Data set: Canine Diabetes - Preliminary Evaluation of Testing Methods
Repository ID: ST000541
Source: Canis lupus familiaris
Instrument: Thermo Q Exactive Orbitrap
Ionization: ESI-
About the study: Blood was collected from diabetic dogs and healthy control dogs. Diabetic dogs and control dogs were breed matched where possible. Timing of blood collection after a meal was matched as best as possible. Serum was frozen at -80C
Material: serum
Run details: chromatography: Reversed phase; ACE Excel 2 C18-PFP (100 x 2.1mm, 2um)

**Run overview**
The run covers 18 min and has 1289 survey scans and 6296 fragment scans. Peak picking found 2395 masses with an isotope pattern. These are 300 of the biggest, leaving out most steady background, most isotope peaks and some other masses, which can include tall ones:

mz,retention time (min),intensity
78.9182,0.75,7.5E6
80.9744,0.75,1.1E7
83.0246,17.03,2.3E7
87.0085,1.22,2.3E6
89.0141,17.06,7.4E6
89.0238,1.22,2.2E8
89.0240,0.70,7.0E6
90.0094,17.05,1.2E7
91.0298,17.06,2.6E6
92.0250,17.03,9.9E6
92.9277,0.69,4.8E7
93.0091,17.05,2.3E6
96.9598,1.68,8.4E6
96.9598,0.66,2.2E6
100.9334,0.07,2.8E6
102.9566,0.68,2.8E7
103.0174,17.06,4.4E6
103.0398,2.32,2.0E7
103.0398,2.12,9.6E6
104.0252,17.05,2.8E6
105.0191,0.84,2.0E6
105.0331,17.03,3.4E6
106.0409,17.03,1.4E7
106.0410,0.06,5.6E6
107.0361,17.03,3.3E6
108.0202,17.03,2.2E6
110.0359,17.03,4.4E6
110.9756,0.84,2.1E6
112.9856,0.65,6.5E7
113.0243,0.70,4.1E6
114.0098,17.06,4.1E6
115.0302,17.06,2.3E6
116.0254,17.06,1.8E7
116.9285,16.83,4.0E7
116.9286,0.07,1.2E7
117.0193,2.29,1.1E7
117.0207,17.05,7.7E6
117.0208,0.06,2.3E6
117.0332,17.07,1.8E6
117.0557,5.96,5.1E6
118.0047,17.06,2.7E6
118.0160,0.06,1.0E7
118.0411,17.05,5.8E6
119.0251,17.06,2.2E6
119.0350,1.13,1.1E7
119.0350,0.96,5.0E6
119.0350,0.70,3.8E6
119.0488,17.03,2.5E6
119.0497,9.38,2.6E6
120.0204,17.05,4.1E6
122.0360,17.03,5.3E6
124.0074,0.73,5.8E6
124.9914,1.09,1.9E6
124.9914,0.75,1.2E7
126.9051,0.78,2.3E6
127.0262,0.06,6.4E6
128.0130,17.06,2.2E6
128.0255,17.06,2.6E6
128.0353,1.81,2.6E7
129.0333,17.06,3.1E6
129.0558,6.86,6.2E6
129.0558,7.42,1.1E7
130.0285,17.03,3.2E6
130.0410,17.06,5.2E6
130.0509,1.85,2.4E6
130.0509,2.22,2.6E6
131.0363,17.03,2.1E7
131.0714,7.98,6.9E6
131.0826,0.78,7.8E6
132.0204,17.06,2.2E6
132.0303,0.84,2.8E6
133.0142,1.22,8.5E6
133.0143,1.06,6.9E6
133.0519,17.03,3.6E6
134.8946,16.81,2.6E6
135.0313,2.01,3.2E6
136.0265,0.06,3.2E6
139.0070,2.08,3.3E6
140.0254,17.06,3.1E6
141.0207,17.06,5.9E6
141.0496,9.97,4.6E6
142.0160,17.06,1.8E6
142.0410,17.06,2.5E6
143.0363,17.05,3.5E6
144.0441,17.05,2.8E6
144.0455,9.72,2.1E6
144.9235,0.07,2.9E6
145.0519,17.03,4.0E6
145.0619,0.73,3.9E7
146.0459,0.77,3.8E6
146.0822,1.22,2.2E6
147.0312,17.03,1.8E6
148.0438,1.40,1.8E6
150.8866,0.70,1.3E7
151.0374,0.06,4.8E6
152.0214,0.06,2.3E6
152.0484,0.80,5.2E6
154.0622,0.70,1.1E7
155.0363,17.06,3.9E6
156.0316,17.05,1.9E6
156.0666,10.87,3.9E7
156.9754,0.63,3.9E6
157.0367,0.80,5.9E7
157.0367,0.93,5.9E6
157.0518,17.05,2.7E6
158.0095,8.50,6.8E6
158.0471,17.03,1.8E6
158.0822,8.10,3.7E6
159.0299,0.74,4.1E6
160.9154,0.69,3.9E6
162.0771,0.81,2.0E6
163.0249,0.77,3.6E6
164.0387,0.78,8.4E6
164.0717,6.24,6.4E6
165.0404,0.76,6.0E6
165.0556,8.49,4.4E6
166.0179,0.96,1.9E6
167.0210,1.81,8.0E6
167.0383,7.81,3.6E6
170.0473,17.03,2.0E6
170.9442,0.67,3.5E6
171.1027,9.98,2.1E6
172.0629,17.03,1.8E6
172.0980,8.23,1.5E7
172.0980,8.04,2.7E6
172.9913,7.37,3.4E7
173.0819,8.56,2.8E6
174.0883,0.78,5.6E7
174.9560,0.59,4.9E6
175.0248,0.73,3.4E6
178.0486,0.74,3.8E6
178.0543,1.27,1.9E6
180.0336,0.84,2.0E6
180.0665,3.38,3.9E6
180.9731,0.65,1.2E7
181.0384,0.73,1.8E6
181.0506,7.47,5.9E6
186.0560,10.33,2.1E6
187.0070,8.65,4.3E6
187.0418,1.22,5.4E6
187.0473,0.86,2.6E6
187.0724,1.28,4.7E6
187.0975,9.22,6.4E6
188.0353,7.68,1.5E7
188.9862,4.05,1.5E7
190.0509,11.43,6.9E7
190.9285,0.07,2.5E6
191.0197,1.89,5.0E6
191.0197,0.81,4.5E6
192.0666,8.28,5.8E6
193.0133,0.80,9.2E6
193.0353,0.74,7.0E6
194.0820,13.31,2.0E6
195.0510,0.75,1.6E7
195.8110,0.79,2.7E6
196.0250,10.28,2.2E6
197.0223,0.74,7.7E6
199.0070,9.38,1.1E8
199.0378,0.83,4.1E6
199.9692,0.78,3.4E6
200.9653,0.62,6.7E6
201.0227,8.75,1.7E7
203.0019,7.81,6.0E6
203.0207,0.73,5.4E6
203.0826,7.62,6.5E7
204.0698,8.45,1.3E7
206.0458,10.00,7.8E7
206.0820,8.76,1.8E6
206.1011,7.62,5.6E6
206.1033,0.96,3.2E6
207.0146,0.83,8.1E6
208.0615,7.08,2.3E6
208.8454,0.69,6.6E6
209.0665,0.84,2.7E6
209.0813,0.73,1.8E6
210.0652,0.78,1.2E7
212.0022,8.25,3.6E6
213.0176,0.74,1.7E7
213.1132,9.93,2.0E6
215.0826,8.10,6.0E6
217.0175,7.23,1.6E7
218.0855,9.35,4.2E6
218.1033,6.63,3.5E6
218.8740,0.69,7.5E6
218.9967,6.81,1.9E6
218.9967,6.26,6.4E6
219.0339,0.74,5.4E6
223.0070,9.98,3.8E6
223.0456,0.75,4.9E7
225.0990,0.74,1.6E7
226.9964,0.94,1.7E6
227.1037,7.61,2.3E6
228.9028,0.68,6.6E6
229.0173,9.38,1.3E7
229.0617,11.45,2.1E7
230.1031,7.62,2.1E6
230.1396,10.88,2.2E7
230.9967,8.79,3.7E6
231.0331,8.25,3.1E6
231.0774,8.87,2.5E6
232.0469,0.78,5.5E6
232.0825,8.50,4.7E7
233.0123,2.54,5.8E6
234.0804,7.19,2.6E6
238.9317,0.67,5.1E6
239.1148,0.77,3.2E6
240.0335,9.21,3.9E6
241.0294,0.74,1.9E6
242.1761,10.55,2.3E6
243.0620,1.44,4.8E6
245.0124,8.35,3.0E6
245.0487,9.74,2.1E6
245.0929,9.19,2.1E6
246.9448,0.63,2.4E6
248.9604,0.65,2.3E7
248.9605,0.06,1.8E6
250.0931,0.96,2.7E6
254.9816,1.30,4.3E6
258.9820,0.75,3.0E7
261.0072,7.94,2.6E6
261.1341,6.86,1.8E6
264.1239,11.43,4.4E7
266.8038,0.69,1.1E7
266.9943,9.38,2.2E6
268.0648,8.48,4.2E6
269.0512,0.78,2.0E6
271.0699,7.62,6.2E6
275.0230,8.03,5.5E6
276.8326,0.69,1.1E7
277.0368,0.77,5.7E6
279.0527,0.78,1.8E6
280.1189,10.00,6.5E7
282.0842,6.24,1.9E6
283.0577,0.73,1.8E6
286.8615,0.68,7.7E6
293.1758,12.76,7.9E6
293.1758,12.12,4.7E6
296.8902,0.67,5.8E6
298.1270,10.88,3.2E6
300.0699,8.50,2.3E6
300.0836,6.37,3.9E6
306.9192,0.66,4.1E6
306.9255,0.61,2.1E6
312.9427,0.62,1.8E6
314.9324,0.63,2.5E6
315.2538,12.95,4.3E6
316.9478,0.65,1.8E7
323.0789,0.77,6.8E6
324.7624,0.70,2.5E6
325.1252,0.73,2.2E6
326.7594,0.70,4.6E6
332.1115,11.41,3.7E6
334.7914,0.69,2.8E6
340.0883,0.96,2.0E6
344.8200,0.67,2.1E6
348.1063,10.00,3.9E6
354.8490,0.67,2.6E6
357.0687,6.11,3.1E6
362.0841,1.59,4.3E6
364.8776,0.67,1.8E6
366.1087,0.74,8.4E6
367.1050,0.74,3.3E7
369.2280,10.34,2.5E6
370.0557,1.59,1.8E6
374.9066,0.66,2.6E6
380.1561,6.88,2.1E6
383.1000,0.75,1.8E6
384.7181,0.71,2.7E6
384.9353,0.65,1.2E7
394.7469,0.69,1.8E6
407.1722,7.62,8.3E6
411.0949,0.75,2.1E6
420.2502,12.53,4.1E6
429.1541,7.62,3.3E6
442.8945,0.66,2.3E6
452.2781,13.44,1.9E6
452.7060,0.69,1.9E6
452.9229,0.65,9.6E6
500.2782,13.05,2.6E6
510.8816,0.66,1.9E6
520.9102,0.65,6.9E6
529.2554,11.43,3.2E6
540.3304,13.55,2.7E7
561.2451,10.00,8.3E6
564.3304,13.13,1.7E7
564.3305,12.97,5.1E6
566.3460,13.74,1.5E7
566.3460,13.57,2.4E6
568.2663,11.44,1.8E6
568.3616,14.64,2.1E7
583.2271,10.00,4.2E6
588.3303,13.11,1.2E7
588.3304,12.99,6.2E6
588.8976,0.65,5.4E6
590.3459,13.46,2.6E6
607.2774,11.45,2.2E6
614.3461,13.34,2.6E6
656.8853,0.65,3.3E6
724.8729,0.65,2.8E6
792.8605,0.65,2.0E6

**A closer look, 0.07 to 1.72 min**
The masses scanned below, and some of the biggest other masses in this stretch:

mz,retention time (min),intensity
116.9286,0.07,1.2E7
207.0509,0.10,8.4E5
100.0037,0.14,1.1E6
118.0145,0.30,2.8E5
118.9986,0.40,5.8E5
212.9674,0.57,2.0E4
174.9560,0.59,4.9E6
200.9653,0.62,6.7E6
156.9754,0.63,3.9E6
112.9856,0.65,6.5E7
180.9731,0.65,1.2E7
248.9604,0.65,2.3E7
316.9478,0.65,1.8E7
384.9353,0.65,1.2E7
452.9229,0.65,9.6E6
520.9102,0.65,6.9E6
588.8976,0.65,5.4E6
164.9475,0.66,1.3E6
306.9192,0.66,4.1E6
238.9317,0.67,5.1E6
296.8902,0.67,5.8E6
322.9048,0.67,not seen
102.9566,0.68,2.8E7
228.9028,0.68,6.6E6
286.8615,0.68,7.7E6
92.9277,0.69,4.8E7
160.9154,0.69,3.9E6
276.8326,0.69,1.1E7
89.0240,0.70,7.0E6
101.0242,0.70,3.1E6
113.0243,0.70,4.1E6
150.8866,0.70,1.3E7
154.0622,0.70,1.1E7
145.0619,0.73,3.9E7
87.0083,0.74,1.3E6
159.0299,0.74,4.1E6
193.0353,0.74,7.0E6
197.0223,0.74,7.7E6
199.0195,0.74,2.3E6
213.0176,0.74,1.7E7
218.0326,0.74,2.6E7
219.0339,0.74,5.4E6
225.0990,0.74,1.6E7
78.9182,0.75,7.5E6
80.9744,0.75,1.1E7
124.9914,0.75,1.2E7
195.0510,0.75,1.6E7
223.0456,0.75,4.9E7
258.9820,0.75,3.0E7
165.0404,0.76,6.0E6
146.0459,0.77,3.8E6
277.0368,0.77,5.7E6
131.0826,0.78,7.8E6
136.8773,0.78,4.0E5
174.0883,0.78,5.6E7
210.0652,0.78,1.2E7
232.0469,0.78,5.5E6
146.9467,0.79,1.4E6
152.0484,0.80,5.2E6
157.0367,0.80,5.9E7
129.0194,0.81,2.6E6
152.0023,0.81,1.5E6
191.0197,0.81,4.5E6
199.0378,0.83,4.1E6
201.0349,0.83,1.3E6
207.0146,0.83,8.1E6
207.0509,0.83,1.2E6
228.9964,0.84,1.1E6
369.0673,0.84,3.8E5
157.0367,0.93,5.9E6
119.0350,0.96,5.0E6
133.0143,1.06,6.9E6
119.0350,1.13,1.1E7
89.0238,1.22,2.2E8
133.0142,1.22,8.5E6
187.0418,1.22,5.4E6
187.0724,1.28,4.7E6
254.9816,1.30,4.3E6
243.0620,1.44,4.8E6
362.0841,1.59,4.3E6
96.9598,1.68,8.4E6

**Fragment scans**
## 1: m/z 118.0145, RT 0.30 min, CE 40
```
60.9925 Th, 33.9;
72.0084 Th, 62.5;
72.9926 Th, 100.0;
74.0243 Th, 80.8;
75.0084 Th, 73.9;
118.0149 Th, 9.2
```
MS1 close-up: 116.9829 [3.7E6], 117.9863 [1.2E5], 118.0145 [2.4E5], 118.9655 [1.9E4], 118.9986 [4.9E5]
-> Composition C3H4NO4-; not identified further.
Annotated peaks: 118.0149 precursor; 75.0084 C2H3O3- loss of HNCO; 74.0243 C2H4NO2- loss of CO2; 72.9926 C2HO3- loss of CH3NO; 72.0084 C2H2NO2- loss of CH2O2; 60.9925 CHO3- loss of C2H3NO

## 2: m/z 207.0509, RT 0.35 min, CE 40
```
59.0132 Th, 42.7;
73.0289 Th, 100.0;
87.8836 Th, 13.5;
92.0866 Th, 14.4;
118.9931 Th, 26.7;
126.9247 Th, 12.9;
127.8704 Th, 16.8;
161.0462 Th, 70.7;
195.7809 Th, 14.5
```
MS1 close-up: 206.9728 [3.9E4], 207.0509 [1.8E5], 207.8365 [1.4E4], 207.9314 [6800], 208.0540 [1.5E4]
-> Composition C7H11O7-; not identified further.
Annotated peaks: 161.0462 C6H9O5- loss of CH2O2; 73.0289 C3H5O2-; 59.0132 C2H3O2-

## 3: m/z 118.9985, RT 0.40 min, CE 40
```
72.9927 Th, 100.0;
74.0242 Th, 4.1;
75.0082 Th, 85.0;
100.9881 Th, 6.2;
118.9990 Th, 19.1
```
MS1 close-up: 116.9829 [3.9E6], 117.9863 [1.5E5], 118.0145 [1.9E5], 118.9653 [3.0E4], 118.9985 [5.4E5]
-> Composition C3H3O5-; not identified further.
Annotated peaks: 118.9990 precursor; 100.9881 C3HO4- loss of H2O; 75.0082 C2H3O3- loss of CO2; 72.9927 C2HO3- loss of CH2O2

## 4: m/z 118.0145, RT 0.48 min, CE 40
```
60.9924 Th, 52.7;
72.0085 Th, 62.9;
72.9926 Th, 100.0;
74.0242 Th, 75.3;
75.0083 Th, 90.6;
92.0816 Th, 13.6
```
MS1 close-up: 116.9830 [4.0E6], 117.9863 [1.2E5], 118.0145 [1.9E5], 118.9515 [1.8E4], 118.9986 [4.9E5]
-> Composition C3H4NO4-; not identified further.
Annotated peaks: 75.0083 C2H3O3- loss of HNCO; 74.0242 C2H4NO2- loss of CO2; 72.9926 C2HO3- loss of CH3NO; 72.0085 C2H2NO2- loss of CH2O2; 60.9924 CHO3- loss of C2H3NO

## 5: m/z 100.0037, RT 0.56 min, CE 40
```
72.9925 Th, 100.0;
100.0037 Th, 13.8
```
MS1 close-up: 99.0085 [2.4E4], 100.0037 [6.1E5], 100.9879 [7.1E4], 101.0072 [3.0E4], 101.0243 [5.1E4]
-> Ion formula probably C3H2NO3-. This ion alone may not settle the call.
Annotated peaks: 100.0037 precursor; 72.9925 C2HO3- loss of HCN

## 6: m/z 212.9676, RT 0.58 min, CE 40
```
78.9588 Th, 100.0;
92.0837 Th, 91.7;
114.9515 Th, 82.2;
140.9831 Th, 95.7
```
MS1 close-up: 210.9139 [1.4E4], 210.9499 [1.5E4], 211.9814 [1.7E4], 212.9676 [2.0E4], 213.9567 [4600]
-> Reads as inorganic or metal-containing ion.

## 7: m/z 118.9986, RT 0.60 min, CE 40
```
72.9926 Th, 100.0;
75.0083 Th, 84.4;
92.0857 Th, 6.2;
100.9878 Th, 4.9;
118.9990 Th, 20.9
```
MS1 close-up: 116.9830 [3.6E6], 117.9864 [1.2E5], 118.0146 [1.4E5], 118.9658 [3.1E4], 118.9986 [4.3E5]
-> Composition C3H3O5-; not identified further.
Annotated peaks: 118.9990 precursor; 100.9878 C3HO4- loss of H2O; 75.0083 C2H3O3- loss of CO2; 72.9926 C2HO3- loss of CH2O2

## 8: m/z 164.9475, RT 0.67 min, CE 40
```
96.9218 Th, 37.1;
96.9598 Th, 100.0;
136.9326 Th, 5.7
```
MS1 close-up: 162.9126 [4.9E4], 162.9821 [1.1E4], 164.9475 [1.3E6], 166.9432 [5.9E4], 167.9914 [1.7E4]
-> Reads as inorganic or metal-containing ion.

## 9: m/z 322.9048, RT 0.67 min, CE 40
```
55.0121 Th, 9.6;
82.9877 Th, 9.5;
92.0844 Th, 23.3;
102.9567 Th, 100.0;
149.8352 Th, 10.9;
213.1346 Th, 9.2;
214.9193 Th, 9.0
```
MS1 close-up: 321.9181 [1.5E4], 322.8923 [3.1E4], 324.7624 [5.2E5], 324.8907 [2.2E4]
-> Reads as inorganic or metal-containing ion.

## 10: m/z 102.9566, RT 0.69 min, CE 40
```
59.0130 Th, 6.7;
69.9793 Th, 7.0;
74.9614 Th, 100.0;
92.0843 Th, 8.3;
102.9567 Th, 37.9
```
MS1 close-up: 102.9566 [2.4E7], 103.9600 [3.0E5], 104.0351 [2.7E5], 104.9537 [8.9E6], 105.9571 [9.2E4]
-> Reads as inorganic or metal-containing ion.

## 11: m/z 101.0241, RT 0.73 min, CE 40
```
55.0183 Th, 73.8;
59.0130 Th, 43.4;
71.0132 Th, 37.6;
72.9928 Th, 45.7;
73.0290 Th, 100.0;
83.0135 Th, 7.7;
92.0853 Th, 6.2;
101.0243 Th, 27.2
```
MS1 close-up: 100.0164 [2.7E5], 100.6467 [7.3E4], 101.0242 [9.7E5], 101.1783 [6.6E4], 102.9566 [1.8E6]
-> Composition C4H5O3-; not identified further.
Annotated peaks: 101.0243 precursor; 83.0135 C4H3O2- loss of H2O; 73.0290 C3H5O2- loss of CO; 72.9928 C2HO3- loss of C2H4; 71.0132 C3H3O2- loss of CH2O; 59.0130 C2H3O2- loss of C2H2O; 55.0183 C3H3O- loss of CH2O2

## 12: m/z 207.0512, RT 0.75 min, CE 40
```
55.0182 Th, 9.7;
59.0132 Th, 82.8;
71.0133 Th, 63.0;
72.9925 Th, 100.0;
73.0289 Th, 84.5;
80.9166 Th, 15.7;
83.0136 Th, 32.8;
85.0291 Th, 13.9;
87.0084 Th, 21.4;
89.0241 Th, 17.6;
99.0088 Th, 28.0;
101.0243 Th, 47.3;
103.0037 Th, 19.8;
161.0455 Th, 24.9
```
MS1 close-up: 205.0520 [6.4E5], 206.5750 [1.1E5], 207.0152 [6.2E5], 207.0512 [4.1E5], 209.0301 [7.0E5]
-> Composition C7H11O7-; not identified further.
Annotated peaks: 161.0455 C6H9O5- loss of CH2O2; 103.0037 C3H3O4-; 101.0243 C4H5O3-; 99.0088 C4H3O3-; 89.0241 C3H5O3-; 87.0084 C3H3O3-; 85.0291 C4H5O2-; 83.0136 C4H3O2-; 73.0289 C3H5O2-; 72.9925 C2HO3-; 71.0133 C3H3O2-; 59.0132 C2H3O2-; 55.0182 C3H3O-

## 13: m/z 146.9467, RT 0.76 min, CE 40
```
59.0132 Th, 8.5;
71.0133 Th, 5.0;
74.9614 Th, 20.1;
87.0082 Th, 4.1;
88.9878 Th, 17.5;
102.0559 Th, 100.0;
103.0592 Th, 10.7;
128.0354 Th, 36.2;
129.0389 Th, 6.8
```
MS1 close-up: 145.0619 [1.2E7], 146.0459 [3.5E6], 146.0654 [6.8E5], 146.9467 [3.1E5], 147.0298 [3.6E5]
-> Not annotated. The spectrum may be mixed.

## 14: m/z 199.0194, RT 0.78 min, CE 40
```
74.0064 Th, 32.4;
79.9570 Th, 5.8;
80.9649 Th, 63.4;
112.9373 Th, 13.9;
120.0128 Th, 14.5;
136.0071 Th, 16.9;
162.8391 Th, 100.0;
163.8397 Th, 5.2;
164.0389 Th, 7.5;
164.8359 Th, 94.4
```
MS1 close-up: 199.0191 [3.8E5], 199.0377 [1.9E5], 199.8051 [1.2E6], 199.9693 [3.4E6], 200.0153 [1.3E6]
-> Reads as inorganic or metal-containing ion. The spectrum may be mixed.

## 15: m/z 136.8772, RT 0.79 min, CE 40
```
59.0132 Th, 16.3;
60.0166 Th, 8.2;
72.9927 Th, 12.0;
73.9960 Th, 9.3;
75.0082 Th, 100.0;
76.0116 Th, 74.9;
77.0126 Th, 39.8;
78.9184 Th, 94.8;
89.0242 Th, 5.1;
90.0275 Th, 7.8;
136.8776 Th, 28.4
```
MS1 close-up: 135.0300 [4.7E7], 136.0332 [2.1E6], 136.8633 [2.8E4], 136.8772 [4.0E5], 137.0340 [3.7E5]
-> Not annotated. The spectrum may be mixed.

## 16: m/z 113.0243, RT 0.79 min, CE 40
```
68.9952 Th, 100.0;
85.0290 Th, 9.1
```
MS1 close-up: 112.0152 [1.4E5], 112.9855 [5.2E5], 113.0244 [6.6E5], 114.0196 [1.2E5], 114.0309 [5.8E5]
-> C5H5O3-; most likely C5H6O3 as [M-H]-. No structure assigned. Some main peaks are unassigned, so the spectrum may be mixed.

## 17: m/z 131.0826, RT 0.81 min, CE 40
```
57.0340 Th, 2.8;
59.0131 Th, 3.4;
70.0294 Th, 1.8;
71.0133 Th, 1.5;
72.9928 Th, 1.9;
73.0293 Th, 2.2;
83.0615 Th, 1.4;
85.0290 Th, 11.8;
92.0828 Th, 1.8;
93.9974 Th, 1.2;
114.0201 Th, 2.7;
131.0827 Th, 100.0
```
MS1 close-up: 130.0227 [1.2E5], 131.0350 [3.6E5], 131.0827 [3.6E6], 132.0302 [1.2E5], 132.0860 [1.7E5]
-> C5H11N2O2-; most likely C5H12N2O2 as [M-H]-. No structure assigned.
Annotated peaks: 131.0827 precursor; 85.0290 C4H5O2- loss of CH6N2; 83.0615 C4H7N2- loss of CH4O2; 73.0293 C3H5O2- loss of C2H6N2; 71.0133 C3H3O2- loss of C2H8N2; 70.0294 C3H4NO- loss of C2H7NO; 59.0131 C2H3O2- loss of C3H8N2; 57.0340 C3H5O- loss of C2H6N2O

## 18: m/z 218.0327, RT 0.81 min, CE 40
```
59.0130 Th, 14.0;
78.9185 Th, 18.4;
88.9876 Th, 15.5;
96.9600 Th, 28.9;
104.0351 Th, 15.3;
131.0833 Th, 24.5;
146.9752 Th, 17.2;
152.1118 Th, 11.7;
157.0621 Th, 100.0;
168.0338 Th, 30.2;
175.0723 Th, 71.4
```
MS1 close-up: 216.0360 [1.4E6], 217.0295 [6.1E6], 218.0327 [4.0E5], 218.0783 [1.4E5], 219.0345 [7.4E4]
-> Unassigned.

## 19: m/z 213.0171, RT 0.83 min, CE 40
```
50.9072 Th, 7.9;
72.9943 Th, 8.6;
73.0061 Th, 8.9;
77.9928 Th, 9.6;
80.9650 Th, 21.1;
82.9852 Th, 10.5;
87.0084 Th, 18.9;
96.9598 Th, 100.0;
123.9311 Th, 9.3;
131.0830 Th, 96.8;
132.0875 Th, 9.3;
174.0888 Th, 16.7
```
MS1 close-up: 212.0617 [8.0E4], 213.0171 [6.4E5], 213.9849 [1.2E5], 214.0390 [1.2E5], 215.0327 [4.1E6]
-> Composition C6H10ClO6-; not identified further. This ion alone may not settle the call. Some main peaks are unassigned, so the spectrum may be mixed.

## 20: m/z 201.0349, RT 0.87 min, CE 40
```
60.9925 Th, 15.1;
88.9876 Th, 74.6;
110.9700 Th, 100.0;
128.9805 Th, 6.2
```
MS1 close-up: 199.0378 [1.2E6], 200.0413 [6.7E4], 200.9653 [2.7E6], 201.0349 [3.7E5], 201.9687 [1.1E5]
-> Reads as inorganic or metal-containing ion. The spectrum may be mixed.

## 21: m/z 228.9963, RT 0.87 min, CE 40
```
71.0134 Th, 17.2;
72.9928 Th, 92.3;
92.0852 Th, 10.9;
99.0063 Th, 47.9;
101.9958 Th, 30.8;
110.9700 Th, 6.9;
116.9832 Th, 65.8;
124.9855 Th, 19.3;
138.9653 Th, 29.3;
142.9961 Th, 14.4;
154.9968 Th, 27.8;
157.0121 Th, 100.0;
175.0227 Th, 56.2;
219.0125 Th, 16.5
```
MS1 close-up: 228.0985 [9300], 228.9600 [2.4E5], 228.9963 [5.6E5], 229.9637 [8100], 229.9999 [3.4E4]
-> C6H6NaO8-; most likely C6H8O8 as [M+Na-2H]-. No structure assigned. This ion alone may not settle the call.
Annotated peaks: 157.0121 C4H6NaO5- loss of C2O3; 154.9968 C4H4NaO5- loss of C2H2O3; 142.9961 C3H4NaO5- loss of C3H2O3; 138.9653 C3NaO5- loss of C3H6O3; 124.9855 C3H2NaO4-; 116.9832 C3HO5-; 110.9700 C2NaO4-; 99.0063 C2H4NaO3-; 72.9928 C2HO3-; 71.0134 C3H3O2-

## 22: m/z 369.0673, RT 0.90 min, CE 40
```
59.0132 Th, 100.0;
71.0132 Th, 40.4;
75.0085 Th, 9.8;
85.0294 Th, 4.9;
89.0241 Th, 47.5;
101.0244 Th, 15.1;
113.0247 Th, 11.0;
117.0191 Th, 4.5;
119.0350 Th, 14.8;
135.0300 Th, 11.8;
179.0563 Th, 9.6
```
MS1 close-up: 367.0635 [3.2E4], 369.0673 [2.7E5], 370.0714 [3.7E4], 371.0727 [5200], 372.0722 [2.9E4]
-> C12H17O13-; most likely C12H18O13 as [M-H]-. No structure assigned.
Annotated peaks: 179.0563 C6H11O6-; 135.0300 C4H7O5-; 119.0350 C4H7O4-; 117.0191 C4H5O4-; 113.0247 C5H5O3-; 101.0244 C4H5O3-; 89.0241 C3H5O3-; 85.0294 C4H5O2-; 75.0085 C2H3O3-; 71.0132 C3H3O2-; 59.0132 C2H3O2-

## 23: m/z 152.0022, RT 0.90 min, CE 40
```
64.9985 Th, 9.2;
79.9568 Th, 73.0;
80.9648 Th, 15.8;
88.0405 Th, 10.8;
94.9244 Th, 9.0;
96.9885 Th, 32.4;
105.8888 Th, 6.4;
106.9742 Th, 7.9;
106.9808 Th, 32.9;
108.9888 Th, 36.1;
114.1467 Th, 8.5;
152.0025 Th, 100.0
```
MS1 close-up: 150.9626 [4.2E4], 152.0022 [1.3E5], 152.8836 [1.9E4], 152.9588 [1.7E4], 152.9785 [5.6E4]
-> Precursor loses CH3NO to 106.9808.

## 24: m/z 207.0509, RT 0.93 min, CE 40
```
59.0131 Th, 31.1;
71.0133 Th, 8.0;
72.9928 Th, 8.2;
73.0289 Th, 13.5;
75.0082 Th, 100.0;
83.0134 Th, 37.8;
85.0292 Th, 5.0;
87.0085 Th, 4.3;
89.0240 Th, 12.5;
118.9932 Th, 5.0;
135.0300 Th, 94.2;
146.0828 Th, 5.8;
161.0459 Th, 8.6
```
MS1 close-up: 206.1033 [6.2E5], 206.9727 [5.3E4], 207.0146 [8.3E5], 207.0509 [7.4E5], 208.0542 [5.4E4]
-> Composition C7H11O7-; not identified further.
Annotated peaks: 161.0459 C6H9O5- loss of CH2O2; 135.0300 C4H7O5- loss of C3H4O2; 89.0240 C3H5O3-; 87.0085 C3H3O3-; 85.0292 C4H5O2-; 83.0134 C4H3O2-; 75.0082 C2H3O3-; 73.0289 C3H5O2-; 72.9928 C2HO3-; 71.0133 C3H3O2-; 59.0131 C2H3O2-

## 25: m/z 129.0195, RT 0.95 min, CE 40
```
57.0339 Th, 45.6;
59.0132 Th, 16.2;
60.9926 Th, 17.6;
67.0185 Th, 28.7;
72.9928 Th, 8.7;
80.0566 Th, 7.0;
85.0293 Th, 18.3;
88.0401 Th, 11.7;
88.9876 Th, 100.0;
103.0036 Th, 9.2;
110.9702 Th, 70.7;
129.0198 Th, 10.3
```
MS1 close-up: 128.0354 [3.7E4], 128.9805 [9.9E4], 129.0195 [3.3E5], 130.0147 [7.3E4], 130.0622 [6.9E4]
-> Composition C5H5O4-; not identified further.
Annotated peaks: 129.0198 precursor; 103.0036 C3H3O4- loss of C2H2; 88.9876 C2HO4- loss of C3H4; 85.0293 C4H5O2- loss of CO2; 72.9928 C2HO3- loss of C3H4O; 67.0185 C4H3O- loss of CH2O3; 60.9926 CHO3- loss of C4H4O; 59.0132 C2H3O2- loss of C3H2O2; 57.0339 C3H5O- loss of C2O3

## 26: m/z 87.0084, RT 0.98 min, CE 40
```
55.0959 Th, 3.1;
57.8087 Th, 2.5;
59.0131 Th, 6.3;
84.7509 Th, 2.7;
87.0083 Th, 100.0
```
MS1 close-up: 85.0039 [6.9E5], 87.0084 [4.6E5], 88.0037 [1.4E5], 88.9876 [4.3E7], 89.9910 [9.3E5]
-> Elutes with scan 19, which has this ion among its fragments, so it may be a piece broken off in the ion source. From this scan alone: Ion formula probably C3H3O3-. This scan alone may not settle the call.

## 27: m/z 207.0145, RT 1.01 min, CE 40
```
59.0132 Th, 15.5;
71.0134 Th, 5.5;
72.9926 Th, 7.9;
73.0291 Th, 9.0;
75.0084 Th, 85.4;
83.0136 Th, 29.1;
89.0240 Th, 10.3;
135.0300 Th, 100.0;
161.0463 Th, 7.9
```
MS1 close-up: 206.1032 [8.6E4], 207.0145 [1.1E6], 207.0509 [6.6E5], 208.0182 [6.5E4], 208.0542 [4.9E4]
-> Elutes with scan 21, and together they fit one molecule, C6H8O8, as [M+Na-2H]- there and [M-H]- here. So this ion is probably C6H7O8-.
Ranked candidates for C6H8O8 [M-H]-: 37% 3,4-dihydroxy-2-oxalooxybutanoic acid, O=C(O)C(=O)OC(C(=O)O)C(O)CO; 7% 2,3-dihydroxy-4-oxalooxybutanoic acid, O=C(O)C(=O)OCC(O)C(O)C(=O)O (in silico); 3% 2,4-dihydroxy-3-oxalooxybutanoic acid, O=C(O)C(=O)OC(CO)C(O)C(=O)O (in silico); 53% none of these
Annotated peaks: 135.0300 C4H7O5- loss of C2O3; 89.0240 C3H5O3-; 83.0136 C4H3O2-; 75.0084 C2H3O3-; 73.0291 C3H5O2-; 72.9926 C2HO3-; 71.0134 C3H3O2-; 59.0132 C2H3O2-

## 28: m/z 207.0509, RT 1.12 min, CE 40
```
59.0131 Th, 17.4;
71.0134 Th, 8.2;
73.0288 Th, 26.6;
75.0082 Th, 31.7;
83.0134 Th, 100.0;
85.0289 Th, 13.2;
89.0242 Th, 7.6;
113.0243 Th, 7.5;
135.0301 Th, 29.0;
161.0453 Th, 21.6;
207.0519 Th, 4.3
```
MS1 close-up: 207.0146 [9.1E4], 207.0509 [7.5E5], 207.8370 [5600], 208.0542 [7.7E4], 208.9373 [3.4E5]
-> Composition C7H11O7-; not identified further.
Annotated peaks: 207.0519 precursor; 161.0453 C6H9O5- loss of CH2O2; 135.0301 C4H7O5- loss of C3H4O2; 113.0243 C5H5O3- loss of C2H6O4; 89.0242 C3H5O3-; 85.0289 C4H5O2-; 83.0134 C4H3O2-; 75.0082 C2H3O3-; 73.0288 C3H5O2-; 71.0134 C3H3O2-; 59.0131 C2H3O2-

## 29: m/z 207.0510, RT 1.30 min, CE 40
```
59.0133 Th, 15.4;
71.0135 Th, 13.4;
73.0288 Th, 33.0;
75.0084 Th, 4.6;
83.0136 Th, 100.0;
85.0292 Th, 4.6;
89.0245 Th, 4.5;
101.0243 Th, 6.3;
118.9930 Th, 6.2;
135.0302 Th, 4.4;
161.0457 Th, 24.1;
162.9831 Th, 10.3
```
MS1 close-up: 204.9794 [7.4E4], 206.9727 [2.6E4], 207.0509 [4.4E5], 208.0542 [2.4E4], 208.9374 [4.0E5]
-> Composition C7H11O7-; not identified further.
Annotated peaks: 161.0457 C6H9O5- loss of CH2O2; 135.0302 C4H7O5- loss of C3H4O2; 101.0243 C4H5O3-; 89.0245 C3H5O3-; 85.0292 C4H5O2-; 83.0136 C4H3O2-; 75.0084 C2H3O3-; 73.0288 C3H5O2-; 71.0135 C3H3O2-; 59.0133 C2H3O2-

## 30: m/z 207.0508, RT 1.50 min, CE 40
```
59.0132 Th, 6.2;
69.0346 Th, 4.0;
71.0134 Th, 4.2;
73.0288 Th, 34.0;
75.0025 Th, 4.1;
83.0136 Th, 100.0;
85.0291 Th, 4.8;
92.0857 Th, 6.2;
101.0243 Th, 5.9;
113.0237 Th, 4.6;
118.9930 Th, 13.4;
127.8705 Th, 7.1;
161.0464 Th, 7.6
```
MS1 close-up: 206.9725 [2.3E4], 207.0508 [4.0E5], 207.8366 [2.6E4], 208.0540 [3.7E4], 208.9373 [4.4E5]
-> Composition C7H11O7-; not identified further.
Annotated peaks: 161.0464 C6H9O5- loss of CH2O2; 113.0237 C5H5O3- loss of C2H6O4; 101.0243 C4H5O3-; 85.0291 C4H5O2-; 83.0136 C4H3O2-; 73.0288 C3H5O2-; 71.0134 C3H3O2-; 69.0346 C4H5O-; 59.0132 C2H3O2-

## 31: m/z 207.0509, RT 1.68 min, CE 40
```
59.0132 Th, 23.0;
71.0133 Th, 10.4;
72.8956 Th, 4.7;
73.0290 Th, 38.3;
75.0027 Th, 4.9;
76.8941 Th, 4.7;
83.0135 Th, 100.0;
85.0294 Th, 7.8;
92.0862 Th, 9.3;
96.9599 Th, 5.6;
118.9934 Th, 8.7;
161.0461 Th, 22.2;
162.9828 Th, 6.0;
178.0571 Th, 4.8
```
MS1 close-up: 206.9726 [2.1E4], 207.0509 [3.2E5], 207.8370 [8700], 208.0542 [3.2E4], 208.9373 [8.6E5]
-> Composition C7H11O7-; not identified further.
Annotated peaks: 161.0461 C6H9O5- loss of CH2O2; 85.0294 C4H5O2-; 83.0135 C4H3O2-; 73.0290 C3H5O2-; 71.0133 C3H3O2-; 59.0132 C2H3O2-

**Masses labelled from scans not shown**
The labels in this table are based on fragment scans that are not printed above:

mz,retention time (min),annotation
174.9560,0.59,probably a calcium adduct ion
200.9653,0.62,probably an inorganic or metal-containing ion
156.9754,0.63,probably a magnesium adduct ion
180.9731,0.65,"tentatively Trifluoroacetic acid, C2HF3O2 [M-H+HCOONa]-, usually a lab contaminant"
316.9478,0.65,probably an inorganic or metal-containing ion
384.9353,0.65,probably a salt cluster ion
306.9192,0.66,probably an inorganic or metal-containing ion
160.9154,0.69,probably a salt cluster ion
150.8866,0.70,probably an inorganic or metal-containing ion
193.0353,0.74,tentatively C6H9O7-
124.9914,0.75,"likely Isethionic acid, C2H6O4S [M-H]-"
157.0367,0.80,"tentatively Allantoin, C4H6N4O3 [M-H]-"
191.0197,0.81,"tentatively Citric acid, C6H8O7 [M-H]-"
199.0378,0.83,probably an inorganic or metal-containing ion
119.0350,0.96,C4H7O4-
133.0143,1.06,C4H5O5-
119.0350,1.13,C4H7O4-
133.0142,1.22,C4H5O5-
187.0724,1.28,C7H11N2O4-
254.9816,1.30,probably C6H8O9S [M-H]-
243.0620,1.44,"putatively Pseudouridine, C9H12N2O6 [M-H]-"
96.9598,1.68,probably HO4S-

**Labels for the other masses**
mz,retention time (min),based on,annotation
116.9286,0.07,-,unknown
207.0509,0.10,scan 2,C7H11O7-
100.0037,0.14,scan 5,tentatively C3H2NO3-
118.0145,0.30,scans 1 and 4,C3H4NO4-
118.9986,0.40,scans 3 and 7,C3H3O5-
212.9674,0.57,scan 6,probably an inorganic or metal-containing ion
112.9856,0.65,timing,"probably [M-H]- of the molecule that gives 180.9731 (tentatively Trifluoroacetic acid), usually a lab contaminant"
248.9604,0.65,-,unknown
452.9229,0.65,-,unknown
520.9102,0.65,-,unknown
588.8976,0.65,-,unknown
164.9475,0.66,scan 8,probably an inorganic or metal-containing ion
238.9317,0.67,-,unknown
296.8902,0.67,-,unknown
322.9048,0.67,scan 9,"probably an inorganic or metal-containing ion (not in the survey scan, so doubtful)"
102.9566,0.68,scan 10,probably an inorganic or metal-containing ion
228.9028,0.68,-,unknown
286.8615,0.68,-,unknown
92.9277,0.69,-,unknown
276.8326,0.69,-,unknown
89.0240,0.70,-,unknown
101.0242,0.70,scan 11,C4H5O3-
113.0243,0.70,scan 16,probably C5H6O3 [M-H]- (the spectrum may be mixed)
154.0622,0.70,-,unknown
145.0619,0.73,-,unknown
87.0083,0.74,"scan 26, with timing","C3H3O3-, probably an in-source fragment of the molecule that gives 213.0176 (C6H10ClO6-)"
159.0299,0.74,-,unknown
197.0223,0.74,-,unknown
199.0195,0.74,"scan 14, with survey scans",probably an isotope peak of 197.0223
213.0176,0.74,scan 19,probably C6H10ClO6- (the spectrum may be mixed)
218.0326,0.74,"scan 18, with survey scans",probably an isotope peak of 215.0328
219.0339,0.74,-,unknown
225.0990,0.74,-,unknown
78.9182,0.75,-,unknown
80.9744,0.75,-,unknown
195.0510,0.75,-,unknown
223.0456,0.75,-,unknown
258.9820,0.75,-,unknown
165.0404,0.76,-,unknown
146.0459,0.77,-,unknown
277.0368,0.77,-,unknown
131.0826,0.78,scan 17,probably C5H12N2O2 [M-H]-
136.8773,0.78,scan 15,unknown
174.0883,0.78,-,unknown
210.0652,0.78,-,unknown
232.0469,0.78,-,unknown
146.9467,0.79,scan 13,unknown
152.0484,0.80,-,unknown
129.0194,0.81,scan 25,C5H5O4-
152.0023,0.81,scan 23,unknown
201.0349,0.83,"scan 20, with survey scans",probably an isotope peak of 199.0378
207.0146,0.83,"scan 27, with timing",probably [M-H]- of the molecule that gives 228.9964 (C6H8O8)
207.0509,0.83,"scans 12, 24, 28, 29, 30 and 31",C7H11O7-
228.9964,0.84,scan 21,probably C6H8O8 [M+Na-2H]-
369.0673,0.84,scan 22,probably C12H18O13 [M-H]-
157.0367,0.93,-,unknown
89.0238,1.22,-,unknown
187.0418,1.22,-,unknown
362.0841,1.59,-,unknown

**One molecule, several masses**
- At 0.65 min, 2 masses probably come from one molecule, tentatively Trifluoroacetic acid (C2HF3O2), usually a lab contaminant: 180.9731 [M-H+HCOONa]- and 112.9856 [M-H]-.
- At 0.84 min, 2 masses probably come from one molecule, C6H8O8: 228.9964 [M+Na-2H]- and 207.0146 [M-H]-.